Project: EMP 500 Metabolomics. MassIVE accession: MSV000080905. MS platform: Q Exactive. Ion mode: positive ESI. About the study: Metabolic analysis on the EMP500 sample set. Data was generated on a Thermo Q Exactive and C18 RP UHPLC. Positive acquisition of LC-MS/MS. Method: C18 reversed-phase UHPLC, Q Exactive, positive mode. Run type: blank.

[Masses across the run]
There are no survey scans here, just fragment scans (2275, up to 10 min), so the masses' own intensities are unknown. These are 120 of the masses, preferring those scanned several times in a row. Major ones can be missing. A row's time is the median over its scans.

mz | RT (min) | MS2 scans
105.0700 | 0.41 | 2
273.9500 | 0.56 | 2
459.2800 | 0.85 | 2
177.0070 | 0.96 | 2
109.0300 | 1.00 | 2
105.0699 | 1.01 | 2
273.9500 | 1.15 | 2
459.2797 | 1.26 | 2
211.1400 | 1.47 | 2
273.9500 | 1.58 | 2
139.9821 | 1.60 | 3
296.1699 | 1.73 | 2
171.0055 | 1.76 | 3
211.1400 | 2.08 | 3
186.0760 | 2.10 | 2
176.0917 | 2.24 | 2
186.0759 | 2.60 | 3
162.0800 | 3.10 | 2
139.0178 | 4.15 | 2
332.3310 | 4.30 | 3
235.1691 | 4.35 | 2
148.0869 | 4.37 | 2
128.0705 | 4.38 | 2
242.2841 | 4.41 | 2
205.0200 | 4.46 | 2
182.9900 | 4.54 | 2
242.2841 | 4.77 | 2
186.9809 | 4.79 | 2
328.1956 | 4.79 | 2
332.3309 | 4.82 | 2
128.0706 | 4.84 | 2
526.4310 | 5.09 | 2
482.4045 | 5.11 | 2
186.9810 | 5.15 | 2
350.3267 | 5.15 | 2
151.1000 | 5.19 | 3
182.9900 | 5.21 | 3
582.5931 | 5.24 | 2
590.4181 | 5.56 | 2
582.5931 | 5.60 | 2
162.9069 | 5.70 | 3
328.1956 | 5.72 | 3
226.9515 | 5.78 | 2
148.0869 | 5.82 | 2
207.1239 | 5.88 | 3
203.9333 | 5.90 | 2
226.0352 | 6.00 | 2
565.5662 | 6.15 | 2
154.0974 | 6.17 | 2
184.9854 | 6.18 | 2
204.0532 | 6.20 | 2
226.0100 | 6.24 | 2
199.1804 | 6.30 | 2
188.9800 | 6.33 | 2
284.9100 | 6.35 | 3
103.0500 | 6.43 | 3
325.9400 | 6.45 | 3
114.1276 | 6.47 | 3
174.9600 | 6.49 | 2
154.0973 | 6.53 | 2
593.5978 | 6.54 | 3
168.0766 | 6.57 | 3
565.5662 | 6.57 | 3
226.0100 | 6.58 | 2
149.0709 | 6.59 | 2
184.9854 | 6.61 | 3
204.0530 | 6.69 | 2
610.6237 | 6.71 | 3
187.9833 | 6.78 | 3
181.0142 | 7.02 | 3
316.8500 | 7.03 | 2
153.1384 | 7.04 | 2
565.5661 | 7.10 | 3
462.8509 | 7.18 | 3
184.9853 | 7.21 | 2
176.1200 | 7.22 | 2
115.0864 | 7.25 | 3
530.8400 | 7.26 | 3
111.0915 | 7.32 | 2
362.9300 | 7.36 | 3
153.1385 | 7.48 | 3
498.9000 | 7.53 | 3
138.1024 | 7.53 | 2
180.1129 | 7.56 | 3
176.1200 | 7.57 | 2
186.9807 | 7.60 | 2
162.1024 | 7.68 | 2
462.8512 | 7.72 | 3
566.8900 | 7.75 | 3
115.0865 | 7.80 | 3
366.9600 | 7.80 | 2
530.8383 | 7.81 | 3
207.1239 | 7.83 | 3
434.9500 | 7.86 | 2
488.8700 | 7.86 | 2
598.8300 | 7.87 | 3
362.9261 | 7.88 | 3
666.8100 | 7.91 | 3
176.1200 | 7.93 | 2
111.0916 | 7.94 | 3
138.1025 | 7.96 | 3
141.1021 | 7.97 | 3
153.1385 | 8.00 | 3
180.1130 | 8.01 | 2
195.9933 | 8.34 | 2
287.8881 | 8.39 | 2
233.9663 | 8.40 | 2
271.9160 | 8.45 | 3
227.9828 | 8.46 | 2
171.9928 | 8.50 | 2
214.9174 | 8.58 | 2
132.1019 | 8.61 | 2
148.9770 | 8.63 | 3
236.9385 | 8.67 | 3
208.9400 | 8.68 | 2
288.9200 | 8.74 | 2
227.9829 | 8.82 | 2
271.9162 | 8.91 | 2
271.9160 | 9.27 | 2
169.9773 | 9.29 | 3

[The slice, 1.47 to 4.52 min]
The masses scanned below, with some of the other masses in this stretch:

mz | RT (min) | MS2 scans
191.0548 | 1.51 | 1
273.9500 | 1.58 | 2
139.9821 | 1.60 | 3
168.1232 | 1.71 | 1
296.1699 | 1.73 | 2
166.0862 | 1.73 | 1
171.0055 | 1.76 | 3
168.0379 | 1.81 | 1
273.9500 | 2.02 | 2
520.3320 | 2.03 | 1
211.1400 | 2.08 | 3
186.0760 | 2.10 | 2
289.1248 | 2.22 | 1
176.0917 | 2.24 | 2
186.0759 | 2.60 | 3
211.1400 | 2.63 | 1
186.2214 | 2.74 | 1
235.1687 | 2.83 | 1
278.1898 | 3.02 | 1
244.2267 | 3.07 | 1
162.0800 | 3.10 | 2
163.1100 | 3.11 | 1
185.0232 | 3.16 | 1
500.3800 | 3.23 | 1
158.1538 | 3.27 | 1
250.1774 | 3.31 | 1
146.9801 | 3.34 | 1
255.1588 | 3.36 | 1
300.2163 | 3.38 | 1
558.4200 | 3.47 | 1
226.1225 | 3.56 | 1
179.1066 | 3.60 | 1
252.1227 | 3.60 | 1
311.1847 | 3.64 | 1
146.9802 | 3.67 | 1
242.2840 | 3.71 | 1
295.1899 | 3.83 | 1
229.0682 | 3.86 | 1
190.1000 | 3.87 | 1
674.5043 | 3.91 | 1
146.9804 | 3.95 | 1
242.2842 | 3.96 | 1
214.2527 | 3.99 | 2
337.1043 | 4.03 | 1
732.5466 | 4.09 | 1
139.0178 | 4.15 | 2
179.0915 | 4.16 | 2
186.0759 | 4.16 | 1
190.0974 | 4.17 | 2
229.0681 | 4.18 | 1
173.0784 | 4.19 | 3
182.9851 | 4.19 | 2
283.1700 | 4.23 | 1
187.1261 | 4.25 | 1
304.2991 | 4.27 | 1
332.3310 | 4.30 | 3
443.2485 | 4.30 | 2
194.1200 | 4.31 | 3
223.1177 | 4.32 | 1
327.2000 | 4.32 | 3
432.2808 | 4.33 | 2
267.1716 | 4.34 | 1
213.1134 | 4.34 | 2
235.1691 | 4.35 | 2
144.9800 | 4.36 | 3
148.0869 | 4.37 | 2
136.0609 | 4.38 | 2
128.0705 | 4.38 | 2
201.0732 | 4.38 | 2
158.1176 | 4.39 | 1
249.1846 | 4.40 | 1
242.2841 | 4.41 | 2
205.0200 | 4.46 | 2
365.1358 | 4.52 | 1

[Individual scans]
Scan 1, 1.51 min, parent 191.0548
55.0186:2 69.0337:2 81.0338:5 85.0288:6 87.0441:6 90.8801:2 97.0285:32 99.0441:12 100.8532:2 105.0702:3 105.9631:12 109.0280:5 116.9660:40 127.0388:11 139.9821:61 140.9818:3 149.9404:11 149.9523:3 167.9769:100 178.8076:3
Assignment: Tentative composition C7H11O6+. Another ion of the same compound would help confirm this. Some main peaks are unassigned, so the spectrum may be mixed.

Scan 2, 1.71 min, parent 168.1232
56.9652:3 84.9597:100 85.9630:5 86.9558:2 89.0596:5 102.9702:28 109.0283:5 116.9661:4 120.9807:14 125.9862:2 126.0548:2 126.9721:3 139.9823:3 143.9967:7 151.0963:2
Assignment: Ion C6H18NO4+, likely [M+NH4]+ of C6H14O4; structure open. Some main peaks are unassigned, so the spectrum may be mixed.

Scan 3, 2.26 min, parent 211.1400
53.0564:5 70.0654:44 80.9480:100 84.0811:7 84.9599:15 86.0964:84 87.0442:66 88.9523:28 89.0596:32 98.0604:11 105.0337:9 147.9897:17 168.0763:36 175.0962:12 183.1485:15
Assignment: Small ions: 89.0596 C4H9O2+, 87.0442 C4H7O2+, 86.0964 C5H12N+.

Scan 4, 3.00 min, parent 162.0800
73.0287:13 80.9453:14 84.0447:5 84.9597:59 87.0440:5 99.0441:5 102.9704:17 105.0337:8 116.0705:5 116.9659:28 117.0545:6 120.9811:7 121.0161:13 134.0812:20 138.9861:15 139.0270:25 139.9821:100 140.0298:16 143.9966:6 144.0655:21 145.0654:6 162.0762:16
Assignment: Unassigned.

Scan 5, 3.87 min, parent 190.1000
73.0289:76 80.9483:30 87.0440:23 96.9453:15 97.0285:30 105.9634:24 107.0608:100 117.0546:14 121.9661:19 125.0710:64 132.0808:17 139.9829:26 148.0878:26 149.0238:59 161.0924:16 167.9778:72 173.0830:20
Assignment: Unassigned.

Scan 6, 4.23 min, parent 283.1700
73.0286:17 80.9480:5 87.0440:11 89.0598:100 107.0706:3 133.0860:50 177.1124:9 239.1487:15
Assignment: Small ions: 133.0860 C6H13O3+, 89.0598 C4H9O2+, 87.0440 C4H7O2+, 73.0286 C3H5O2+.

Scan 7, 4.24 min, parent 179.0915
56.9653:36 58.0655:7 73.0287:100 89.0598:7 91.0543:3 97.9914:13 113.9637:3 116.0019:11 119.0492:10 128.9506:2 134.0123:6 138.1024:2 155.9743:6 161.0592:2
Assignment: Tentative composition C7H15O5+. Confidence 0.63.
Fragment ions: 73.0287 = C3H5O2+ (C4H10O3 lost); 89.0598 = C4H9O2+ (C3H6O3 lost)
Possible structures for C7H14O5 [M+H]+ (probability): 2-[2-(2-hydroxyethoxy)ethoxy]ethyl formate, O=COCCOCCOCCO, p=40%; not listed, p=60%

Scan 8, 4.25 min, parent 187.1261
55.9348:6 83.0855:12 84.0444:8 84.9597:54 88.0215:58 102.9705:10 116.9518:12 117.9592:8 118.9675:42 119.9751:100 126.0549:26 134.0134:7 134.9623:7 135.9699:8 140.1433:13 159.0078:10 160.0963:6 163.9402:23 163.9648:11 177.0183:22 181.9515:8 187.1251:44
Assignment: Likely inorganic or metal-containing ion. Confidence 0.80.

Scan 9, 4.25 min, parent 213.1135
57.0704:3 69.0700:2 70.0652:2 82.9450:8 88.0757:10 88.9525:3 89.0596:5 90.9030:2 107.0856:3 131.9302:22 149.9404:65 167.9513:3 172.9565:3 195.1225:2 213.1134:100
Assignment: Likely inorganic or metal-containing ion. Confidence 0.80.

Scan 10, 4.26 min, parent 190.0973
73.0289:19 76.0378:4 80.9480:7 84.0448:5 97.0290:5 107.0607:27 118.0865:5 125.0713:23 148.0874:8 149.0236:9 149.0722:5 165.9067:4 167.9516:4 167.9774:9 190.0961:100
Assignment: The ion is C10H12N3O+. This scan alone may not settle the call.

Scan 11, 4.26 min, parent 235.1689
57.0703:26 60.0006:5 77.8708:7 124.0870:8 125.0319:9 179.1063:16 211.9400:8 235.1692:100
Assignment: [M+H]+ of C15H22O2, probably 3,5-Ditert-butyl-4-hydroxybenzaldehyde, CC(C)(C)c1cc(C=O)cc(C(C)(C)C)c1O. Confidence 0.71.
Fragment ions: 57.0703 = C4H9+ from *C(C)(C)C; 179.1063 = C11H15O2+ from *c1cc(C=O)cc(C(C)(C)C)c1O; 235.1692 = C15H23O2+ (precursor)
Possible structures for C15H22O2 [M+H]+ (probability): 3,5-Ditert-butyl-4-hydroxybenzaldehyde, CC(C)(C)c1cc(C=O)cc(C(C)(C)C)c1O, p=71%; 3,5-Di-tert-butylsalicylaldehyde, CC(C)(C)c1cc(C=O)c(O)c(C(C)(C)C)c1, p=8%; not listed, p=21%

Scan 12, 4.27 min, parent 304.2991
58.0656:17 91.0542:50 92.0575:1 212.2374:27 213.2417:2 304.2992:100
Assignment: Likely Benzododecinium, CCCCCCCCCCCC[N+](C)(C)Cc1ccccc1 or a close isomer (C21H38N, [M]+). Confidence 0.70. Likely class: Benzene and substituted derivatives.
Fragment ions: 58.0656 = C3H8N+; 91.0542 = C7H7+; 212.2374 = C14H30N+ (C7H8 lost); 304.2992 = C21H38N+ (precursor)

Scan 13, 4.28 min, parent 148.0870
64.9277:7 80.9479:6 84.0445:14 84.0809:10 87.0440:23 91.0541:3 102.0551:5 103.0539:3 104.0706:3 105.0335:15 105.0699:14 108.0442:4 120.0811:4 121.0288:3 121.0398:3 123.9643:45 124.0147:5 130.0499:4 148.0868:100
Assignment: Tentative composition C8H10N3+. The call may need more than this one scan.

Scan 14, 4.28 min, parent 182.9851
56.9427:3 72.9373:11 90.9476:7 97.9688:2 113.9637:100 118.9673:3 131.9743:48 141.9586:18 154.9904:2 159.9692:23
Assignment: Likely inorganic or metal-containing ion. Confidence 0.80.

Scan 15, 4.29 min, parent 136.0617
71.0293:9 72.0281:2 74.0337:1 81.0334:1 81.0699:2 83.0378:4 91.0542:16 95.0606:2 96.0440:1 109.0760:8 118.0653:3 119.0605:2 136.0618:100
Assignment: Tentative composition C5H6N5+. This scan alone may not settle the call.

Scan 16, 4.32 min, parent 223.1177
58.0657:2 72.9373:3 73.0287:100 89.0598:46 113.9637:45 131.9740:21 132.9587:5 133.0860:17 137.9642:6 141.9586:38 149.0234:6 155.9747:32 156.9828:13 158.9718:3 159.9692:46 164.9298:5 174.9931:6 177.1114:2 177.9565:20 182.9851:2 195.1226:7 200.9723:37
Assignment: Tentatively 2-[2-[2-(2-hydroxyethoxy)ethoxy]ethoxy]ethyl formate, O=COCCOCCOCCOCCO (C9H18O6, [M+H]+). Some main peaks are unassigned, so the spectrum may be mixed.

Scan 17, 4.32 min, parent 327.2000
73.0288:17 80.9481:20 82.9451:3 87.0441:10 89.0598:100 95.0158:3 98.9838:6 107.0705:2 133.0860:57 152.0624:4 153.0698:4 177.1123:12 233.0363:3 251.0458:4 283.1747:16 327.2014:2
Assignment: [M+H]+ of C14H30O8, probably heptaethylene glycol, OCCOCCOCCOCCOCCOCCOCCO. Confidence 0.73. Likely class: Organooxygen compounds.
Fragment ions: 73.0288 = C3H5O2+; 87.0441 = C4H7O2+; 89.0598 = C4H9O2+ from *CCOCCO; 133.0860 = C6H13O3+ from *CCOCCOCCO; 153.0698 = C12H9+; 177.1123 = C8H17O4+ from *CCOCCOCCOCCO; 283.1747 = C12H27O7+ (C2H4O lost); 327.2014 = C14H31O8+ (precursor)
Possible structures for C14H30O8 [M+H]+ (probability): heptaethylene glycol, OCCOCCOCCOCCOCCOCCOCCO, p=73%; not listed, p=27%

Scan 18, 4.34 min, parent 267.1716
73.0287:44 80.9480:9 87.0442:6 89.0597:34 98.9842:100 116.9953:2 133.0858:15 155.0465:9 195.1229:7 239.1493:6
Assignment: Formula candidates: C12H28O4P+ 0.52; C13H28ClO3+ 0.08. The first would be C12H27O4P as [M+H]+. If C12H28O4P+: fragments: 155.0465 C4H12O4P+, 98.9842 H4O4P+.

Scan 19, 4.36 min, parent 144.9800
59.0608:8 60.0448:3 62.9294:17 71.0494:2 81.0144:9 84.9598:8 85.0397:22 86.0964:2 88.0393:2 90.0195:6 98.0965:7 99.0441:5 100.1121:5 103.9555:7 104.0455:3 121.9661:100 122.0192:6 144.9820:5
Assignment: Unknown.

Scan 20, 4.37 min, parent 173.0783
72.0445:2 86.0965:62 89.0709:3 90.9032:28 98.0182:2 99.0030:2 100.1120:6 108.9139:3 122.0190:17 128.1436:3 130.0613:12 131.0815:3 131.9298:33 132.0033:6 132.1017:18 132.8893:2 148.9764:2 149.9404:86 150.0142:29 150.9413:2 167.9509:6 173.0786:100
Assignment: Not annotated.

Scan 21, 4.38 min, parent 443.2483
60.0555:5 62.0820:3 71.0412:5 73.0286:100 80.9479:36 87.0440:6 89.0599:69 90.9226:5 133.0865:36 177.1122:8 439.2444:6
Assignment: Ion C19H39O11+, likely [M+H]+ of C19H38O11; structure open. Confidence 0.75.
Fragment ions: 73.0286 = C3H5O2+; 87.0440 = C4H7O2+; 89.0599 = C4H9O2+; 133.0865 = C6H13O3+; 177.1122 = C8H17O4+
Possible structures for C19H38O11 [M+H]+ (probability): O=COCCOCCOCCOCCOCCOCCOCCOCCOCCO (in silico), p=17%; O=C(O)CCOCCOCCOCCOCCOCCOCCOCCOCCO, p=5%; not listed, p=78%

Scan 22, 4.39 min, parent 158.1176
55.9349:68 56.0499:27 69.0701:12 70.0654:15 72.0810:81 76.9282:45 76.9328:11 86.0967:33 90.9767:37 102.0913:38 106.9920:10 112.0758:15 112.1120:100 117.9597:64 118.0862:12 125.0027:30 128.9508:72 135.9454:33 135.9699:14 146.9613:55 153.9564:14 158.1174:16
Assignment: Ion C8H16NO2+, likely [M+H]+ of C8H15NO2; structure open.

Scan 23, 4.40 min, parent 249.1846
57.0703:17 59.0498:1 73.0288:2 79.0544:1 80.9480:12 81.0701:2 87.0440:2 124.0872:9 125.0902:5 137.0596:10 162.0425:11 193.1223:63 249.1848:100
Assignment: Tentatively 3',5'-Bis(tert-butyl)-4'-hydroxyacetophenone, CC(=O)c1cc(C(C)(C)C)c(O)c(C(C)(C)C)c1 (C16H24O2, [M+H]+). Confidence 0.69.
Fragment ions: 57.0703 = C4H9+ (C12H16O2 lost); 137.0596 = C8H9O2+ (C8H16 lost); 193.1223 = C12H17O2+ (C4H8 lost); 249.1848 = C16H25O2+ (precursor)
Possible structures for C16H24O2 [M+H]+ (probability): 3',5'-Bis(tert-butyl)-4'-hydroxyacetophenone, CC(=O)c1cc(C(C)(C)C)c(O)c(C(C)(C)C)c1, p=69%; methyl 3,5-ditert-butylbenzoate, COC(=O)c1cc(C(C)(C)C)cc(C(C)(C)C)c1, p=6%; 3,5-ditert-butyl-2-methoxybenzaldehyde, COc1c(C=O)cc(C(C)(C)C)cc1C(C)(C)C, p=4%; not listed, p=21%

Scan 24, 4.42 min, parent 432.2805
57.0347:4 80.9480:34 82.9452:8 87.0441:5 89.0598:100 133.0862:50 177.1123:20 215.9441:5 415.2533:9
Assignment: [M+NH4]+ of C18H38O10, probably Nonaethylene glycol, OCCOCCOCCOCCOCCOCCOCCOCCOCCO. Confidence 0.85. Likely class: Organooxygen compounds.
Fragment ions: 87.0441 = C4H7O2+; 89.0598 = C4H9O2+ from *CCOCCO; 133.0862 = C6H13O3+ from *CCOCCOCCO; 177.1123 = C8H17O4+ from *CCOCCOCCOCCO; 415.2533 = C18H39O10+ (NH3 lost)
Possible structures for C18H38O10 [M+NH4]+ (probability): Nonaethylene glycol, OCCOCCOCCOCCOCCOCCOCCOCCOCCO, p=85%; not listed, p=15%

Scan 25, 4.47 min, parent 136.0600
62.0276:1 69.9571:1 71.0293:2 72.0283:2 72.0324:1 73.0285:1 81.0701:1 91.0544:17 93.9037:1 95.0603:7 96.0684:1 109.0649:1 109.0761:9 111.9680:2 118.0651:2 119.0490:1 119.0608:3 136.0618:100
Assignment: Small ions: 73.0285 C3H5O2+.

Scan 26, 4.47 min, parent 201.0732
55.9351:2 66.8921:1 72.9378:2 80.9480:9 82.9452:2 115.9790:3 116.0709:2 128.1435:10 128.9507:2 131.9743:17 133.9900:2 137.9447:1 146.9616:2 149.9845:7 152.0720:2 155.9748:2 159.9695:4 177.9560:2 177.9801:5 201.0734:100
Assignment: Likely inorganic or metal-containing ion. Confidence 0.80.

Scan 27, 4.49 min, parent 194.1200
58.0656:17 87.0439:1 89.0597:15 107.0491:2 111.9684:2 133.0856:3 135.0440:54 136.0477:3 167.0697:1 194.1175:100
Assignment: Ion C11H16NO2+, likely [M+H]+ of C11H15NO2; structure open. Confidence 0.83.
Fragment ions: 58.0656 = C3H8N+ (C8H8O2 lost); 135.0440 = C8H7O2+ (C3H9N lost); 194.1175 = C11H16NO2+ (precursor)
Possible structures for C11H15NO2 [M+H]+ (probability): Butyl 4-aminobenzoate, CCCCOC(=O)c1ccc(N)cc1, p=20%; pentyl pyridine-4-carboxylate, CCCCCOC(=O)c1ccncc1, p=4%; not listed, p=76%

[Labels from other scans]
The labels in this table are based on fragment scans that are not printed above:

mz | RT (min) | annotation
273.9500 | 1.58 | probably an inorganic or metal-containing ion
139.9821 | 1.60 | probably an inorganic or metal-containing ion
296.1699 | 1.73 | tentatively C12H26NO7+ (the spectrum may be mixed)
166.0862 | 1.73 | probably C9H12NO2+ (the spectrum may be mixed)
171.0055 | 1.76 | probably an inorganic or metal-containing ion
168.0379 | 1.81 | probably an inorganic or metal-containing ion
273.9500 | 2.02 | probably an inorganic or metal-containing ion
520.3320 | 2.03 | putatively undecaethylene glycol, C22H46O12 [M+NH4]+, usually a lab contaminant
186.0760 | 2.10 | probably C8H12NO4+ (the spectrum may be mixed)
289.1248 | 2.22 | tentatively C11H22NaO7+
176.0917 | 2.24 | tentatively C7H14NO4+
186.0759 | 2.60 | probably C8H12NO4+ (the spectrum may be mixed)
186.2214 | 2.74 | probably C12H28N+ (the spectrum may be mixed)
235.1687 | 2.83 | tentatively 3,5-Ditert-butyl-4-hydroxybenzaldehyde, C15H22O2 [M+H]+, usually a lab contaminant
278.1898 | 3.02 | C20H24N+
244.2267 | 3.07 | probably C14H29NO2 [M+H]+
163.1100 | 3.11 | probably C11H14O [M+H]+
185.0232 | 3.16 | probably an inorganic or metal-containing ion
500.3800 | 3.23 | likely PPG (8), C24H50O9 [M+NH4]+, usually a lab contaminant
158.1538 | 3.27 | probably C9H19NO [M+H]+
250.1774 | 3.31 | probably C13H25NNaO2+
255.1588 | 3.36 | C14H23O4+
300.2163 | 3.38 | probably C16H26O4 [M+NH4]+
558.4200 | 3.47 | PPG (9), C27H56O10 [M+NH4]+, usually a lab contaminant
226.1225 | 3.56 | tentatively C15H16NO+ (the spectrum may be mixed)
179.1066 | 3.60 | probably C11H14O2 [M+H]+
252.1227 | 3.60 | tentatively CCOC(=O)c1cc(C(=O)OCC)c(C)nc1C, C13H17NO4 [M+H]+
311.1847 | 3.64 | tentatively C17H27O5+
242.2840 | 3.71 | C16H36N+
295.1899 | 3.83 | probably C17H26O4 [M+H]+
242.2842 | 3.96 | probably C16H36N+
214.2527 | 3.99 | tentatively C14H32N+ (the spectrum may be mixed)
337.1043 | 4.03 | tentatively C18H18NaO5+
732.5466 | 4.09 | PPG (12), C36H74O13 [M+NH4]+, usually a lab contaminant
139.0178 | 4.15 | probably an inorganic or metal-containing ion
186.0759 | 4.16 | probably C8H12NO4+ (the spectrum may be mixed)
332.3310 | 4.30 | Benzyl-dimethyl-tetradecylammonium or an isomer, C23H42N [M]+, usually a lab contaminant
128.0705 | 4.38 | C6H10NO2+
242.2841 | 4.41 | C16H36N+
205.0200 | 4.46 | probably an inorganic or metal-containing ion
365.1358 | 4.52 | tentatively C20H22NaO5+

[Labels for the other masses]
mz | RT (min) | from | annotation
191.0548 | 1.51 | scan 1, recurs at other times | tentatively C7H11O6+ (the spectrum may be mixed) (perhaps background, or a peak's tail)
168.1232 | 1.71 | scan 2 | probably C6H14O4 [M+NH4]+ (the spectrum may be mixed)
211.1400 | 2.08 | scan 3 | no label
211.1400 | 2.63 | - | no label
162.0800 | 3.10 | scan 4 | no label
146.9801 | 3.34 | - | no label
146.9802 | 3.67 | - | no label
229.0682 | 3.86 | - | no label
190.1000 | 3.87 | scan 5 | no label
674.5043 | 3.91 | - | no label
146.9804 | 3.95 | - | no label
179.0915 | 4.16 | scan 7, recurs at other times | tentatively C7H15O5+ (perhaps background, or a peak's tail)
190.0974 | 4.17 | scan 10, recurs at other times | probably C10H12N3O+ (perhaps background, or a peak's tail)
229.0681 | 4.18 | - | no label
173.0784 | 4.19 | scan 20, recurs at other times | no label (perhaps background, or a peak's tail)
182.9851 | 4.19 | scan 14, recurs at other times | probably an inorganic or metal-containing ion (perhaps background, or a peak's tail)
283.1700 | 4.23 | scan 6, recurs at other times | no label (perhaps background, or a peak's tail)
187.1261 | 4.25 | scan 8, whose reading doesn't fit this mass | no label
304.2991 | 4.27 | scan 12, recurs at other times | likely Benzododecinium or an isomer, C21H38N [M]+, usually a lab contaminant (perhaps background, or a peak's tail)
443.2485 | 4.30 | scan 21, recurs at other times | probably C19H38O11 [M+H]+ (perhaps background, or a peak's tail)
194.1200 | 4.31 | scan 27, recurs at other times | probably C11H15NO2 [M+H]+ (perhaps background, or a peak's tail)
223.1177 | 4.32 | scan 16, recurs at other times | tentatively 2-[2-[2-(2-hydroxyethoxy)ethoxy]ethoxy]ethyl formate, C9H18O6 [M+H]+ (the spectrum may be mixed), usually a lab contaminant (perhaps background, or a peak's tail)
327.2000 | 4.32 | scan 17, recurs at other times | likely heptaethylene glycol, C14H30O8 [M+H]+, usually a lab contaminant (perhaps background, or a peak's tail)
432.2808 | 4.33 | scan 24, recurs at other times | likely Nonaethylene glycol, C18H38O10 [M+NH4]+, usually a lab contaminant (perhaps background, or a peak's tail)
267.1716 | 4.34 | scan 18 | no label
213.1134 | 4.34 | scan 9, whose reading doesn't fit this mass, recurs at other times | no label (perhaps background, or a peak's tail)
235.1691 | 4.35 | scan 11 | likely 3,5-Ditert-butyl-4-hydroxybenzaldehyde, C15H22O2 [M+H]+, usually a lab contaminant
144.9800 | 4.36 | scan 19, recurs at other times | no label (perhaps background, or a peak's tail)
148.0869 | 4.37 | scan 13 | tentatively C8H10N3+
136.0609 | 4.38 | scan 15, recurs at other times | tentatively C5H6N5+ (perhaps background, or a peak's tail)
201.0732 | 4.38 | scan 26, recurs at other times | probably an inorganic or metal-containing ion (perhaps background, or a peak's tail)
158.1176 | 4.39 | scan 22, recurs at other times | probably C8H15NO2 [M+H]+ (perhaps background, or a peak's tail)
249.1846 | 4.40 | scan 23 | tentatively 3',5'-Bis(tert-butyl)-4'-hydroxyacetophenone, C16H24O2 [M+H]+, usually a lab contaminant